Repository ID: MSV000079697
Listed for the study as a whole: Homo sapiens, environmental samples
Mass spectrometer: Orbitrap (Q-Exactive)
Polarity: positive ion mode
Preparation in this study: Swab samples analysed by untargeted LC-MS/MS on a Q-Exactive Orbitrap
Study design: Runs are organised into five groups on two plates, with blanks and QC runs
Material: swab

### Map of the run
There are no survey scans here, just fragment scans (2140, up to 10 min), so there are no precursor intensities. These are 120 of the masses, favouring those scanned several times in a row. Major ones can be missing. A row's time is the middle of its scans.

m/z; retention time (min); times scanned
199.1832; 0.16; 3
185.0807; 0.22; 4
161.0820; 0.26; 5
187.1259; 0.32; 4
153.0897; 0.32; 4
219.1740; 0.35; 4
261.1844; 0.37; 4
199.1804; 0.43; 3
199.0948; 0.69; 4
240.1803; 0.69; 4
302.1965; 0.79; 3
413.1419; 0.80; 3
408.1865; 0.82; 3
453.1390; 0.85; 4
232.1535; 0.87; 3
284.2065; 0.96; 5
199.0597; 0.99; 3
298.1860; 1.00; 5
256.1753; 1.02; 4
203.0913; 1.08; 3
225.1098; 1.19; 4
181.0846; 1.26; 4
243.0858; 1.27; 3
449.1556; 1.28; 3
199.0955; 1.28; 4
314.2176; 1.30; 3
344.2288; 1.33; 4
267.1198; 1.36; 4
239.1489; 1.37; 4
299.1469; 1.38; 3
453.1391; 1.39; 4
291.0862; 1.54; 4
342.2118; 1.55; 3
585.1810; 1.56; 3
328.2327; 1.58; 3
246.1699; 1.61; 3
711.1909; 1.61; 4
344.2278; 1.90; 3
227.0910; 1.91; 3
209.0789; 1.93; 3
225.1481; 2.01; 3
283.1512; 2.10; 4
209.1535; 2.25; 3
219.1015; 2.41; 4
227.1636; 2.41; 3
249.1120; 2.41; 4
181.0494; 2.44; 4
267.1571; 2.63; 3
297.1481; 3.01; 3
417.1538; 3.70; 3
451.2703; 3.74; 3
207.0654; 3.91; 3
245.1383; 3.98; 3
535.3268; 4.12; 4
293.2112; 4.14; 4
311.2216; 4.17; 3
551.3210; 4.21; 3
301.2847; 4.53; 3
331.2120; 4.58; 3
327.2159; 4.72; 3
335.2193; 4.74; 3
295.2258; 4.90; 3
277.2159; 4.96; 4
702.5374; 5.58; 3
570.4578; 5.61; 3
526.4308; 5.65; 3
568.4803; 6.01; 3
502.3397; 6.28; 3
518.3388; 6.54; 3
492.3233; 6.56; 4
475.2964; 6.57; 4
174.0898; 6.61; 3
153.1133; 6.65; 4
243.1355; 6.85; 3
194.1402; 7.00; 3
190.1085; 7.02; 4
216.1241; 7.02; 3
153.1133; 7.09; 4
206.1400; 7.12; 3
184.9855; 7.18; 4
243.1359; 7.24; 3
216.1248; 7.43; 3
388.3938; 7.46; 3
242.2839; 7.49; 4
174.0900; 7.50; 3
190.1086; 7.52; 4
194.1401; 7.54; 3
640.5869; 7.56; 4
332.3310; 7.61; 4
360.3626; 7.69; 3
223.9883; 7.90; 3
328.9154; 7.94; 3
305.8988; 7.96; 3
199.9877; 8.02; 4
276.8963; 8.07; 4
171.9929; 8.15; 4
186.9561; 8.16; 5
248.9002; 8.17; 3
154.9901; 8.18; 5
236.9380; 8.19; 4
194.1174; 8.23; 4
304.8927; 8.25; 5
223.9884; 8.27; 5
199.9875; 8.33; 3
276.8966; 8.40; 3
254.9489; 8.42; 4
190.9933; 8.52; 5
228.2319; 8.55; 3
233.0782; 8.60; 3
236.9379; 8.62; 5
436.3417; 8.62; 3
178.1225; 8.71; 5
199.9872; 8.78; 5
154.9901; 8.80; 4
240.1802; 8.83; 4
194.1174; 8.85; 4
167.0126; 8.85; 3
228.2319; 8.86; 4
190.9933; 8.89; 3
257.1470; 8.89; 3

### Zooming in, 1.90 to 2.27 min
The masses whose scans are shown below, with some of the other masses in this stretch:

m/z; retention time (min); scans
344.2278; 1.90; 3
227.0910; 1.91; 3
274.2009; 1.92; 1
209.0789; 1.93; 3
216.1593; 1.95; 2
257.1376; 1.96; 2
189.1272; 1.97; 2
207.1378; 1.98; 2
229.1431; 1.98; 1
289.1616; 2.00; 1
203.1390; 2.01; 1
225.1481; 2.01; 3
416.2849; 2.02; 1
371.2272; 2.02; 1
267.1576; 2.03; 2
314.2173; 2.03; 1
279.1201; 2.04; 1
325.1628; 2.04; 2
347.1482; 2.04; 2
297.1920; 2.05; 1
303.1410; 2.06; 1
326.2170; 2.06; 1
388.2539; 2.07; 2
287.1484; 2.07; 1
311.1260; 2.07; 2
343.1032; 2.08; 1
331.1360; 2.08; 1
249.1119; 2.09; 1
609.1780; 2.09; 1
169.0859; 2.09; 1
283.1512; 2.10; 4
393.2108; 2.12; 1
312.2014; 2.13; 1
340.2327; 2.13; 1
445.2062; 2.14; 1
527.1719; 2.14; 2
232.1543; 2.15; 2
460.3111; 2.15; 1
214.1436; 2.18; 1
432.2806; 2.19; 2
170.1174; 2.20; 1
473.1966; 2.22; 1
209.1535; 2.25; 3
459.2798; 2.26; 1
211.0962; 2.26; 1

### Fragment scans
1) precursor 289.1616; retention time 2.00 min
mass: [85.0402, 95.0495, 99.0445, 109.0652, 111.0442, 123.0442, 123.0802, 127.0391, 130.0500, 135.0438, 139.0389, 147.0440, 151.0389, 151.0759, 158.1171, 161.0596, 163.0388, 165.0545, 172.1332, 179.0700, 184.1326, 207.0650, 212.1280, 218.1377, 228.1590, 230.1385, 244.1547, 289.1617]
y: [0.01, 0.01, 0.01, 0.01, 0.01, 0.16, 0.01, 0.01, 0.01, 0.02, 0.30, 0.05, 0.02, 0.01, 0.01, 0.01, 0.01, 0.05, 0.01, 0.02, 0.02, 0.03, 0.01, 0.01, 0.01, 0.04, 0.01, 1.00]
The ion is C12H26NaO6+. This ion alone may not settle the call.

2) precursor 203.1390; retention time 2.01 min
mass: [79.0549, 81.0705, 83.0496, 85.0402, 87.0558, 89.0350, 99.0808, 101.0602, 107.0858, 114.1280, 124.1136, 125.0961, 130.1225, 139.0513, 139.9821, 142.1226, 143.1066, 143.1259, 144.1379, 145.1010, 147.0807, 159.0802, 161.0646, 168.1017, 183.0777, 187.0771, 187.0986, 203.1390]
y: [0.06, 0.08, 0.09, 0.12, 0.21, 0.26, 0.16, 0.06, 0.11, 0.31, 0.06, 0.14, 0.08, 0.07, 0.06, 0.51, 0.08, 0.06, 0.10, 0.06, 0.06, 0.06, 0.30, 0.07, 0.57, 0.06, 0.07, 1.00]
The ion is C9H19N2O3+. Confidence 0.99.
Peak formulas, by exact mass: 203.1390 C9H19N2O3+ precursor; 168.1017 C9H14NO2+ loss of H2O + NH3; 144.1379 C8H18NO+ loss of CHNO2; 143.1066 C8H15O2+ loss of CH4N2O; 142.1226 C8H16NO+ loss of CH3NO2; 130.1225 C7H16NO+ loss of C2H3NO2; 125.0961 C8H13O+ loss of CH6N2O2; 114.1280 C7H16N+ loss of C2H3NO3; 107.0858 C8H11+; 101.0602 C5H9O2+ loss of C4H10N2O; 99.0808 C6H11O+ loss of C3H8N2O2; 89.0350 C2H5N2O2+ loss of C7H14O; 87.0558 C3H7N2O+ loss of C6H12O2; 85.0402 C3H5N2O+ loss of C6H14O2; 83.0496 C5H7O+ loss of C4H12N2O2; 81.0705 C6H9+ loss of C3H10N2O3; 79.0549 C6H7+

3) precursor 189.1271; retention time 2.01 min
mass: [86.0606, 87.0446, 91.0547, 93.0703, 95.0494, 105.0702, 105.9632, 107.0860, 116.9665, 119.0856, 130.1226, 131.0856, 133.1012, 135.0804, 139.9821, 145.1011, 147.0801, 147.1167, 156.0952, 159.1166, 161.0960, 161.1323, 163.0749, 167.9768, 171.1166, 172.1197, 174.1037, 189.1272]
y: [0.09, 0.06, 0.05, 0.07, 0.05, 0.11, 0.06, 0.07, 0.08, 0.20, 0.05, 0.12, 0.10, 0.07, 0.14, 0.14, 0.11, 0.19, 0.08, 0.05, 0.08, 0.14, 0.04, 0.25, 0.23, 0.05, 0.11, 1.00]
Mass differences fit H2O to 171.1166, CO to 161.1323, C2H2O to 147.1167, C3H6 to 147.0801. Fragments with one fitting formula: 171.1166 C13H15+, 161.1323 C12H17+, 159.1166 C12H15+, 147.1167 C11H15+, 145.1011 C11H13+, 131.0856 C10H11+, 119.0856 C9H11+, 107.0860 C8H11+, 105.0702 C8H9+, 95.0494 C6H7O+, 93.0703 C7H9+, 91.0547 C7H7+.

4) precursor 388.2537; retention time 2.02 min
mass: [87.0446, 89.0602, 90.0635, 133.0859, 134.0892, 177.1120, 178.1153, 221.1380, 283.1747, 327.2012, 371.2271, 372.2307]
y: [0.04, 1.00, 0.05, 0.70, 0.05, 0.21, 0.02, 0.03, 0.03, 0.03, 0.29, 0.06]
C16H34O9, seen as [M+NH4]+; assigned to Octaethylene glycol, OCCOCCOCCOCCOCCOCCOCCOCCO. Confidence 0.90. Likely class: Organooxygen compounds.
Peak formulas, by exact mass: 371.2271 C16H35O9+ loss of NH3; 177.1120 C8H17O4+ from *CCOCCOCCOCCO; 89.0602 C4H9O2+ from *CCOCCO
Candidates for C16H34O9 [M+NH4]+, with the chance of each: Octaethylene glycol, OCCOCCOCCOCCOCCOCCOCCOCCO, p=90%; other, p=10%

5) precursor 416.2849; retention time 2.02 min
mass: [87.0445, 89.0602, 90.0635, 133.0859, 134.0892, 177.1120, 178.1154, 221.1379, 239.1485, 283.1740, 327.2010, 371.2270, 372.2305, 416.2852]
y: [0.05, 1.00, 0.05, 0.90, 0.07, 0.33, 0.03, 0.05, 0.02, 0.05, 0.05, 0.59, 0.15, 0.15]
Ion C18H42NO9+, likely [M+NH4]+ of C18H38O9; structure open. Confidence 0.84. Likely class: Organooxygen compounds.
Peak formulas, by exact mass: 416.2852 C18H42NO9+ precursor; 371.2270 C16H35O9+ loss of C2H7N; 327.2010 C14H31O8+ loss of C4H11NO; 221.1379 C10H21O5+; 177.1120 C8H17O4+; 89.0602 C4H9O2+; 87.0445 C4H7O2+
Candidates for C18H38O9 [M+NH4]+, with the chance of each: 3,6,9,12,15,18,21,24-octaoxahexacosan-1-ol, CCOCCOCCOCCOCCOCCOCCOCCOCCO, p=41%; other, p=59%

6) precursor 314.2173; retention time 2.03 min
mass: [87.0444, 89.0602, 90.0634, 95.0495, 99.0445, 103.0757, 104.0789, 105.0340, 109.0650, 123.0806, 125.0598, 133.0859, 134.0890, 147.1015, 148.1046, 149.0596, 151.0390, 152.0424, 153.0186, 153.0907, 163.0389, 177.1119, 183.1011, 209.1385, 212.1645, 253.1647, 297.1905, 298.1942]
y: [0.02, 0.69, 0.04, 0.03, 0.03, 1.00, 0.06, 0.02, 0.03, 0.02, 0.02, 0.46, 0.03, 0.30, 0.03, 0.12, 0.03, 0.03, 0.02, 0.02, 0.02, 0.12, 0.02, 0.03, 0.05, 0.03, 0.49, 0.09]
Likely hexaethylene glycol monomethyl ether, COCCOCCOCCOCCOCCOCCO (C13H28O7, [M+NH4]+). Confidence 0.71.
Peak formulas, by exact mass: 297.1905 C13H29O7+ loss of NH3; 212.1645 C12H22NO2+; 149.0596 C9H9O2+; 147.1015 C7H15O3+ from *CCOCCOCCOC; 103.0757 C5H11O2+ from *CCOCCOC; 89.0602 C4H9O2+
Candidates for C13H28O7 [M+NH4]+, with the chance of each: hexaethylene glycol monomethyl ether, COCCOCCOCCOCCOCCOCCO, p=71%; other, p=29%

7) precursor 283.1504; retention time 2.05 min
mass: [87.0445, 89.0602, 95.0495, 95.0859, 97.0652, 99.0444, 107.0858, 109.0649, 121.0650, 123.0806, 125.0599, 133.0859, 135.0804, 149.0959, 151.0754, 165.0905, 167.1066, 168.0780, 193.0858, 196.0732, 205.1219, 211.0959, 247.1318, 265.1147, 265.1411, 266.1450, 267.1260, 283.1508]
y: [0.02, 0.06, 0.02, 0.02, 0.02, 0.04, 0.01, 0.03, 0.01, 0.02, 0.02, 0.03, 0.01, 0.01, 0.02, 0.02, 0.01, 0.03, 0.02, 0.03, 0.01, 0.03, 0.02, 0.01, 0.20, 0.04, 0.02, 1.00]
Ion C13H24NaO5+, likely [M+Na]+ of C13H24O5; structure open. Confidence 0.83.
Peak formulas, by exact mass: 283.1508 C13H24NaO5+ precursor; 265.1411 C13H22NaO4+ loss of H2O; 205.1219 C13H17O2+; 167.1066 C10H15O2+; 165.0905 C10H13O2+; 151.0754 C9H11O2+; 149.0959 C10H13O+; 135.0804 C9H11O+; 125.0599 C7H9O2+; 123.0806 C8H11O+; 121.0650 C8H9O+; 109.0649 C7H9O+; 107.0858 C8H11+; 99.0444 C5H7O2+ loss of C8H17NaO3; 97.0652 C6H9O+ loss of C7H15NaO4; 95.0859 C7H11+ loss of C6H13NaO5; 95.0495 C6H7O+; 89.0602 C4H9O2+ loss of C9H15NaO3; 87.0445 C4H7O2+ loss of C9H17NaO3

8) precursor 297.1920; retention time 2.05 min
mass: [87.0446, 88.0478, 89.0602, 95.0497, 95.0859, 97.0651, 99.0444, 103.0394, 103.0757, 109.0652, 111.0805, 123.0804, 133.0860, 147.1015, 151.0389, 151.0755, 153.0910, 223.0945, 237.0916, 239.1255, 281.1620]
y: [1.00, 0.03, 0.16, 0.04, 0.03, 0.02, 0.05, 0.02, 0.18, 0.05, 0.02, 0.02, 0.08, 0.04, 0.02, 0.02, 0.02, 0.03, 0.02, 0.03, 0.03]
[M+H]+ of C13H28O7; best candidate, uncertain: hexaethylene glycol monomethyl ether, COCCOCCOCCOCCOCCOCCO. Confidence 0.58.
Peak formulas, by exact mass: 109.0652 C7H9O+; 103.0757 C5H11O2+ loss of C8H18O5; 99.0444 C5H7O2+; 95.0497 C6H7O+; 89.0602 C4H9O2+; 87.0446 C4H7O2+
Candidates for C13H28O7 [M+H]+, with the chance of each: hexaethylene glycol monomethyl ether, COCCOCCOCCOCCOCCOCCO, p=58%; other, p=42%

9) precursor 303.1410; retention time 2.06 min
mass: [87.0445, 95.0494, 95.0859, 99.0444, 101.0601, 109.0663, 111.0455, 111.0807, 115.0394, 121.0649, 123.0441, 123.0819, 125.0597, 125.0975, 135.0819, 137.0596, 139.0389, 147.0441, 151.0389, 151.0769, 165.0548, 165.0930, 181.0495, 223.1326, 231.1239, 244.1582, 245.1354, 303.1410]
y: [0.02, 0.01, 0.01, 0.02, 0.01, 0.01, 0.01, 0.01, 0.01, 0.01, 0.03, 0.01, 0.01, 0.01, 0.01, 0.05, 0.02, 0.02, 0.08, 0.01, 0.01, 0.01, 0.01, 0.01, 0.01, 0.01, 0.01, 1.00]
Fragments with one fitting formula: 121.0649 C8H9O+, 111.0807 C7H11O+, 101.0601 C5H9O2+, 99.0444 C5H7O2+, 95.0859 C7H11+, 95.0494 C6H7O+, 87.0445 C4H7O2+.

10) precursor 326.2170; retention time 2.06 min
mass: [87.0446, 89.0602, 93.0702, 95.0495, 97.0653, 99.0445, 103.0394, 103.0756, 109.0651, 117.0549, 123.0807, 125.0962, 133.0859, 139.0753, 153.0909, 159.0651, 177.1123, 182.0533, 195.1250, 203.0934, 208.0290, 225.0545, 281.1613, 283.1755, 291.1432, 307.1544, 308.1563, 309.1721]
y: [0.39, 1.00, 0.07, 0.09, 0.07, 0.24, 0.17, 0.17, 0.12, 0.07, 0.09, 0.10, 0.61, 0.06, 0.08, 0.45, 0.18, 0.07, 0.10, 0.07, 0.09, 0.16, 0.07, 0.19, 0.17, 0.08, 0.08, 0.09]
Ion C14H32NO7+, likely [M+NH4]+ of C14H28O7; structure open. Confidence 0.83.
Peak formulas, by exact mass: 283.1755 C12H27O7+ loss of C2H5N; 195.1250 C11H17NO2+•; 177.1123 C8H17O4+ loss of C6H15NO3; 159.0651 C7H11O4+; 153.0909 C9H13O2+; 139.0753 C8H11O2+; 125.0962 C8H13O+; 123.0807 C8H11O+; 117.0549 C5H9O3+; 109.0651 C7H9O+; 103.0756 C5H11O2+; 103.0394 C4H7O3+; 99.0445 C5H7O2+; 97.0653 C6H9O+; 95.0495 C6H7O+; 93.0702 C7H9+; 89.0602 C4H9O2+; 87.0446 C4H7O2+

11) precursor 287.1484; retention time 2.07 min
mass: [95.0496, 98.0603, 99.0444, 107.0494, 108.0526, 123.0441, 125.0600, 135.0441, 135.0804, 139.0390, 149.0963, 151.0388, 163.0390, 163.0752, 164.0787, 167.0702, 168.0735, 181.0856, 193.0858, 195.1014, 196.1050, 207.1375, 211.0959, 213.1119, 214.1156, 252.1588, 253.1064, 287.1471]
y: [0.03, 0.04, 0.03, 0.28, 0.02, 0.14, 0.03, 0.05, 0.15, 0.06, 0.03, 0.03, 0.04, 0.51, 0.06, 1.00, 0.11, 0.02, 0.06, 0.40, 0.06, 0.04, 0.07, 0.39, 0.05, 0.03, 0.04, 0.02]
Ion C14H23O6+, likely [M+H]+ of C14H22O6; structure open. Confidence 0.88.
Peak formulas, by exact mass: 287.1471 C14H23O6+ precursor; 213.1119 C11H17O4+ loss of C3H6O2; 211.0959 C11H15O4+ loss of C3H8O2; 195.1014 C11H15O3+ loss of C3H8O3; 193.0858 C11H13O3+; 167.0702 C9H11O3+ loss of C5H12O3; 139.0390 C7H7O3+ loss of C7H16O3; 135.0804 C9H11O+ loss of C5H12O5; 135.0441 C8H7O2+; 123.0441 C7H7O2+ loss of C7H16O4; 107.0494 C7H7O+ loss of C7H16O5
Candidates for C14H22O6 [M+H]+, with the chance of each: COc1cc(CCCO)cc(OC)c1OC(CO)CO, p=14%; other, p=86%

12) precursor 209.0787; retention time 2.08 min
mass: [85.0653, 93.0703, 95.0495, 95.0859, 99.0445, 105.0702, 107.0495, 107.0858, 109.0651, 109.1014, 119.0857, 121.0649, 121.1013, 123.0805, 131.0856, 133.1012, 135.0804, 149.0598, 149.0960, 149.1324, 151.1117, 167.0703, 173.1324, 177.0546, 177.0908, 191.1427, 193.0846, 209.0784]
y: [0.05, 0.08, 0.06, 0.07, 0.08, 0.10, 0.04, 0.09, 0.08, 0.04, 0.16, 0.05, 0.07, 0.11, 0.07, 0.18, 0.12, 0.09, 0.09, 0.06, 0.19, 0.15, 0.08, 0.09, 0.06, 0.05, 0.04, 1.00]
Ion C9H14NaO4+, likely [M+Na]+ of C9H14O4; structure open. This ion alone may not settle the call. Confidence 0.76.
Peak formulas, by exact mass: 209.0784 C9H14NaO4+ precursor; 167.0703 C9H11O3+; 149.0598 C9H9O2+; 135.0804 C9H11O+; 123.0805 C8H11O+ loss of CH3NaO3; 121.0649 C8H9O+; 109.0651 C7H9O+ loss of C2H5NaO3; 107.0858 C8H11+ loss of CH3NaO4; 107.0495 C7H7O+; 105.0702 C8H9+; 99.0445 C5H7O2+ loss of C4H7NaO2; 95.0859 C7H11+ loss of C2H3NaO4; 95.0495 C6H7O+ loss of C3H7NaO3; 93.0703 C7H9+ loss of C2H5NaO4; 85.0653 C5H9O+ loss of C4H5NaO3

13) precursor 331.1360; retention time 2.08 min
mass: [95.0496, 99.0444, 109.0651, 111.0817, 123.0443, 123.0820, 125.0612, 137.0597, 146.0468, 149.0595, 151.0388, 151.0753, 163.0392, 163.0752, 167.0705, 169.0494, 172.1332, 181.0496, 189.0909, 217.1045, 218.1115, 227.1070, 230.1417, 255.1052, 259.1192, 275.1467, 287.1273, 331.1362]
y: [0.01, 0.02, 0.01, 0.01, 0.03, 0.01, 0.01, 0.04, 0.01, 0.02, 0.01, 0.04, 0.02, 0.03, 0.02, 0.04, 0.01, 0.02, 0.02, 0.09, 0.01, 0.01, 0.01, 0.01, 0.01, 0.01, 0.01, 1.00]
Best ion formula, uncertain: C13H24NaO8+. Confidence 0.65.
Peak formulas, by exact mass: 331.1362 C13H24NaO8+ precursor; 275.1467 C11H24NaO6+ loss of C2O2; 259.1192 C12H19O6+; 217.1045 C8H18NaO5+ loss of C5H6O3; 189.0909 C12H13O2+; 181.0496 C9H9O4+; 169.0494 C8H9O4+; 167.0705 C9H11O3+; 163.0752 C10H11O2+; 163.0392 C9H7O3+; 151.0753 C9H11O2+; 151.0388 C8H7O3+; 149.0595 C9H9O2+; 137.0597 C8H9O2+; 123.0443 C7H7O2+; 109.0651 C7H9O+; 99.0444 C5H7O2+; 95.0496 C6H7O+

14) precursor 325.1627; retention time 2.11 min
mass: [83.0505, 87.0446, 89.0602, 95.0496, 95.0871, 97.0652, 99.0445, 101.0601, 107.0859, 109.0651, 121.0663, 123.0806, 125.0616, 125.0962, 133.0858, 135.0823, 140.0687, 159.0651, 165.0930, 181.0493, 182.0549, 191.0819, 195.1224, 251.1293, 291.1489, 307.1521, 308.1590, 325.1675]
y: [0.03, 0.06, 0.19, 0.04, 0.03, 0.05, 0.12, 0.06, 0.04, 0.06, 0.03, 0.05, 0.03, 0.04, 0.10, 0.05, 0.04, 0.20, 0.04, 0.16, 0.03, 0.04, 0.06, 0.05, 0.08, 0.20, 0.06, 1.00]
Mass differences fit H2O to 307.1521. Fragments with one fitting formula: 125.0962 C8H13O+, 123.0806 C8H11O+, 109.0651 C7H9O+, 107.0859 C8H11+, 101.0601 C5H9O2+, 99.0445 C5H7O2+, 97.0652 C6H9O+, 95.0496 C6H7O+, 89.0602 C4H9O2+, 87.0446 C4H7O2+.

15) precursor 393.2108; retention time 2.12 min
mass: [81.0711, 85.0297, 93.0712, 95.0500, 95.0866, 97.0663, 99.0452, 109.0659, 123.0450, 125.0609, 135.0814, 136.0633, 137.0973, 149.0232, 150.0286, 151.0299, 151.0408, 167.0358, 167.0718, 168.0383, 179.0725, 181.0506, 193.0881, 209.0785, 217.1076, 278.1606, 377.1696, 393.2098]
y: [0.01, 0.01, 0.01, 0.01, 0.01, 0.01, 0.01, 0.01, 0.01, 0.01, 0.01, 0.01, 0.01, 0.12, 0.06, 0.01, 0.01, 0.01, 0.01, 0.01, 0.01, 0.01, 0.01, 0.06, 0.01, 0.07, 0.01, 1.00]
Comes out with scan 4, and together they fit one molecule, C16H34O9, as [M+NH4]+ there and [M+Na]+ here. From this scan alone: Fragments with one fitting formula: 123.0450 C7H7O2+, 95.0500 C6H7O+.

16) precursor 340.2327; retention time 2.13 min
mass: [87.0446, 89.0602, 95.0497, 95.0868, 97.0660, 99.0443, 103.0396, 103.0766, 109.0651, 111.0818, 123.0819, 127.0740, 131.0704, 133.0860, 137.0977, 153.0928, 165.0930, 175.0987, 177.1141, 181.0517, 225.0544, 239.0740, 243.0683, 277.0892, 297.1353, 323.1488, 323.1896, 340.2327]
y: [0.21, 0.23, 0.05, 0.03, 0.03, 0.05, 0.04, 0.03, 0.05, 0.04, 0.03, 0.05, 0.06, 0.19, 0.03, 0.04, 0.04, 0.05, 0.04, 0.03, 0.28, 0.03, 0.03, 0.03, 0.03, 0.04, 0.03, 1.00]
Ion C15H34NO7+, likely [M+NH4]+ of C15H30O7; structure open. Confidence 0.86.
Peak formulas, by exact mass: 340.2327 C15H34NO7+ precursor; 175.0987 C11H13NO+•; 131.0704 C6H11O3+; 109.0651 C7H9O+; 103.0396 C4H7O3+; 99.0443 C5H7O2+; 95.0497 C6H7O+; 89.0602 C4H9O2+; 87.0446 C4H7O2+

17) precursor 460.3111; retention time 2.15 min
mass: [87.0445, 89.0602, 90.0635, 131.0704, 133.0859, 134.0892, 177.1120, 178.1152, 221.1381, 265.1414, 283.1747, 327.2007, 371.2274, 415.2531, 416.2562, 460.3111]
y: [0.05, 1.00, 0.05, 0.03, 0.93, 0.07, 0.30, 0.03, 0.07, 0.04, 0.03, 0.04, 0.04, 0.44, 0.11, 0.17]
[M+NH4]+ of C20H42O10; best candidate, uncertain: PEG-10EO, CCOCCOCCOCCOCCOCCOCCOCCOCCOCCO. Confidence 0.55. Likely class: Organooxygen compounds.
Peak formulas, by exact mass: 460.3111 C20H46NO10+ precursor; 415.2531 C18H39O10+ loss of C2H7N; 221.1381 C10H21O5+; 177.1120 C8H17O4+; 89.0602 C4H9O2+; 87.0445 C4H7O2+
Candidates for C20H42O10 [M+NH4]+, with the chance of each: PEG-10EO, CCOCCOCCOCCOCCOCCOCCOCCOCCOCCO, p=55%; other, p=45%

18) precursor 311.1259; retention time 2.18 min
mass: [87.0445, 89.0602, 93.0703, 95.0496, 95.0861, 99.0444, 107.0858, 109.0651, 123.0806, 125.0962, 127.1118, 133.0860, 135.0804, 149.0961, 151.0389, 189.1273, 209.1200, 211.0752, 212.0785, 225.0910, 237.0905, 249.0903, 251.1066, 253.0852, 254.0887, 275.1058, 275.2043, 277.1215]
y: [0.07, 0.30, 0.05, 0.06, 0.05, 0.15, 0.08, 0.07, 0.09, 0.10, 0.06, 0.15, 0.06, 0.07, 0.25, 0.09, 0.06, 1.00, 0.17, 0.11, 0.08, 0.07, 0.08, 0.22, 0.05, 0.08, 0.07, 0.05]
Tentative formulas, best first: C11H23N2O6S+ 0.17. Fragments with one fitting formula: 127.1118 C8H15O+, 125.0962 C8H13O+, 123.0806 C8H11O+, 109.0651 C7H9O+, 107.0858 C8H11+, 99.0444 C5H7O2+, 95.0861 C7H11+, 95.0496 C6H7O+, 89.0602 C4H9O2+, 87.0445 C4H7O2+.

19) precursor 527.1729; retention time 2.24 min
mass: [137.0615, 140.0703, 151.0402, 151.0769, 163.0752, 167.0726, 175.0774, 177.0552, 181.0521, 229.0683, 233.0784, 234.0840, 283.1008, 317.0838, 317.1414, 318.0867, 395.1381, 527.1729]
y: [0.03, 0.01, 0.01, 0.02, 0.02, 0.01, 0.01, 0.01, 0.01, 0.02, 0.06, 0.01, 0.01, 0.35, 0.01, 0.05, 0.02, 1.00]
Ion C22H32NaO13+, likely [M+Na]+ of C22H32O13; structure open. A better scan would help confirm this. Confidence 0.92.
Peak formulas, by exact mass: 527.1729 C22H32NaO13+ precursor; 317.0838 C11H18NaO9+; 233.0784 C11H14NaO4+; 229.0683 C8H14NaO6+; 163.0752 C10H11O2+

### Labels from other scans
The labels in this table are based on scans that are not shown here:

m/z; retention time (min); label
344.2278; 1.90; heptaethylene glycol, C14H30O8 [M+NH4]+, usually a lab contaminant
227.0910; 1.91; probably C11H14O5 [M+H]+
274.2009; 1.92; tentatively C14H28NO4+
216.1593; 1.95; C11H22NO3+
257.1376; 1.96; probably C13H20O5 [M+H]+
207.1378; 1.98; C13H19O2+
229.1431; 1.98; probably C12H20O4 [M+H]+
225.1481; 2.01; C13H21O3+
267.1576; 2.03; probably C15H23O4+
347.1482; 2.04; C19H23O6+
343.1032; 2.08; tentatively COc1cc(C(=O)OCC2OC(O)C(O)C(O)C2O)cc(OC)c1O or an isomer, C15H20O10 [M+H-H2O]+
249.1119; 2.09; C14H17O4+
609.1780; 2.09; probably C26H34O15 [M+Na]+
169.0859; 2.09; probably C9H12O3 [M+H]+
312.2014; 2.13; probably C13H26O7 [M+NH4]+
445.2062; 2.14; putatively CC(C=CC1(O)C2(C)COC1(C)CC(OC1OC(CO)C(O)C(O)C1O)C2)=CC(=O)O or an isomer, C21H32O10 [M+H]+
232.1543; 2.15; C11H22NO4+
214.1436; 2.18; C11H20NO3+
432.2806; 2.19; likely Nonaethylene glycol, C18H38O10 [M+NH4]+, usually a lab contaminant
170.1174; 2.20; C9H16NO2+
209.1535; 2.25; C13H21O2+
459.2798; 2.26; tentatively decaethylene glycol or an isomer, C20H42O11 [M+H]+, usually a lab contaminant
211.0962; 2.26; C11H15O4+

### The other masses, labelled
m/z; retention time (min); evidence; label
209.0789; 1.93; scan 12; probably C9H14O4 [M+Na]+
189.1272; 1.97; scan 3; no label
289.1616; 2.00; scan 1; probably C12H26NaO6+
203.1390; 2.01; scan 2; C9H19N2O3+
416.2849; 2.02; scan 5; probably C18H38O9 [M+NH4]+, in a PEG-type series, so probably a contaminant
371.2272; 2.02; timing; probably [M+H]+ of the molecule that gives 388.2539 (Octaethylene glycol), usually a lab contaminant
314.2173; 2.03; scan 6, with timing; probably [M+NH4]+ of the molecule that gives 297.1920 (tentatively hexaethylene glycol monomethyl ether), usually a lab contaminant
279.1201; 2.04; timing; probably [M+Na]+ of the molecule that gives 257.1376 (C13H20O5)
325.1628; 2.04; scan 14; no label
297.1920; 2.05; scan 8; tentatively hexaethylene glycol monomethyl ether, C13H28O7 [M+H]+, usually a lab contaminant
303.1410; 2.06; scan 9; no label
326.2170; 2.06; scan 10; probably C14H28O7 [M+NH4]+
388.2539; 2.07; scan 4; Octaethylene glycol, C16H34O9 [M+NH4]+, usually a lab contaminant
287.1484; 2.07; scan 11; probably C14H22O6 [M+H]+
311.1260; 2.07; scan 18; no label
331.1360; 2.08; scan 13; tentatively C13H24NaO8+
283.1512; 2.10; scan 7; probably C13H24O5 [M+Na]+
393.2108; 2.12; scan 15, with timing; probably [M+Na]+ of the molecule that gives 388.2539 (Octaethylene glycol), usually a lab contaminant
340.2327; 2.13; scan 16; probably C15H30O7 [M+NH4]+
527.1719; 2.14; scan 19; probably C22H32O13 [M+Na]+
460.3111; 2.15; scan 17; tentatively PEG-10EO, C20H42O10 [M+NH4]+, usually a lab contaminant
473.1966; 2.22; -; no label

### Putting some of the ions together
- At 1.96 min, 2 masses probably come from one molecule, C13H20O5: 257.1376 [M+H]+ and 279.1201 [M+Na]+.
- At 2.05 min, 2 masses probably come from one molecule, tentatively hexaethylene glycol monomethyl ether (C13H28O7), usually a lab contaminant: 297.1920 [M+H]+ and 314.2173 [M+NH4]+.
- At 2.07 min, 3 masses probably come from one molecule, Octaethylene glycol (C16H34O9), usually a lab contaminant: 388.2539 [M+NH4]+, 371.2272 [M+H]+ and 393.2108 [M+Na]+.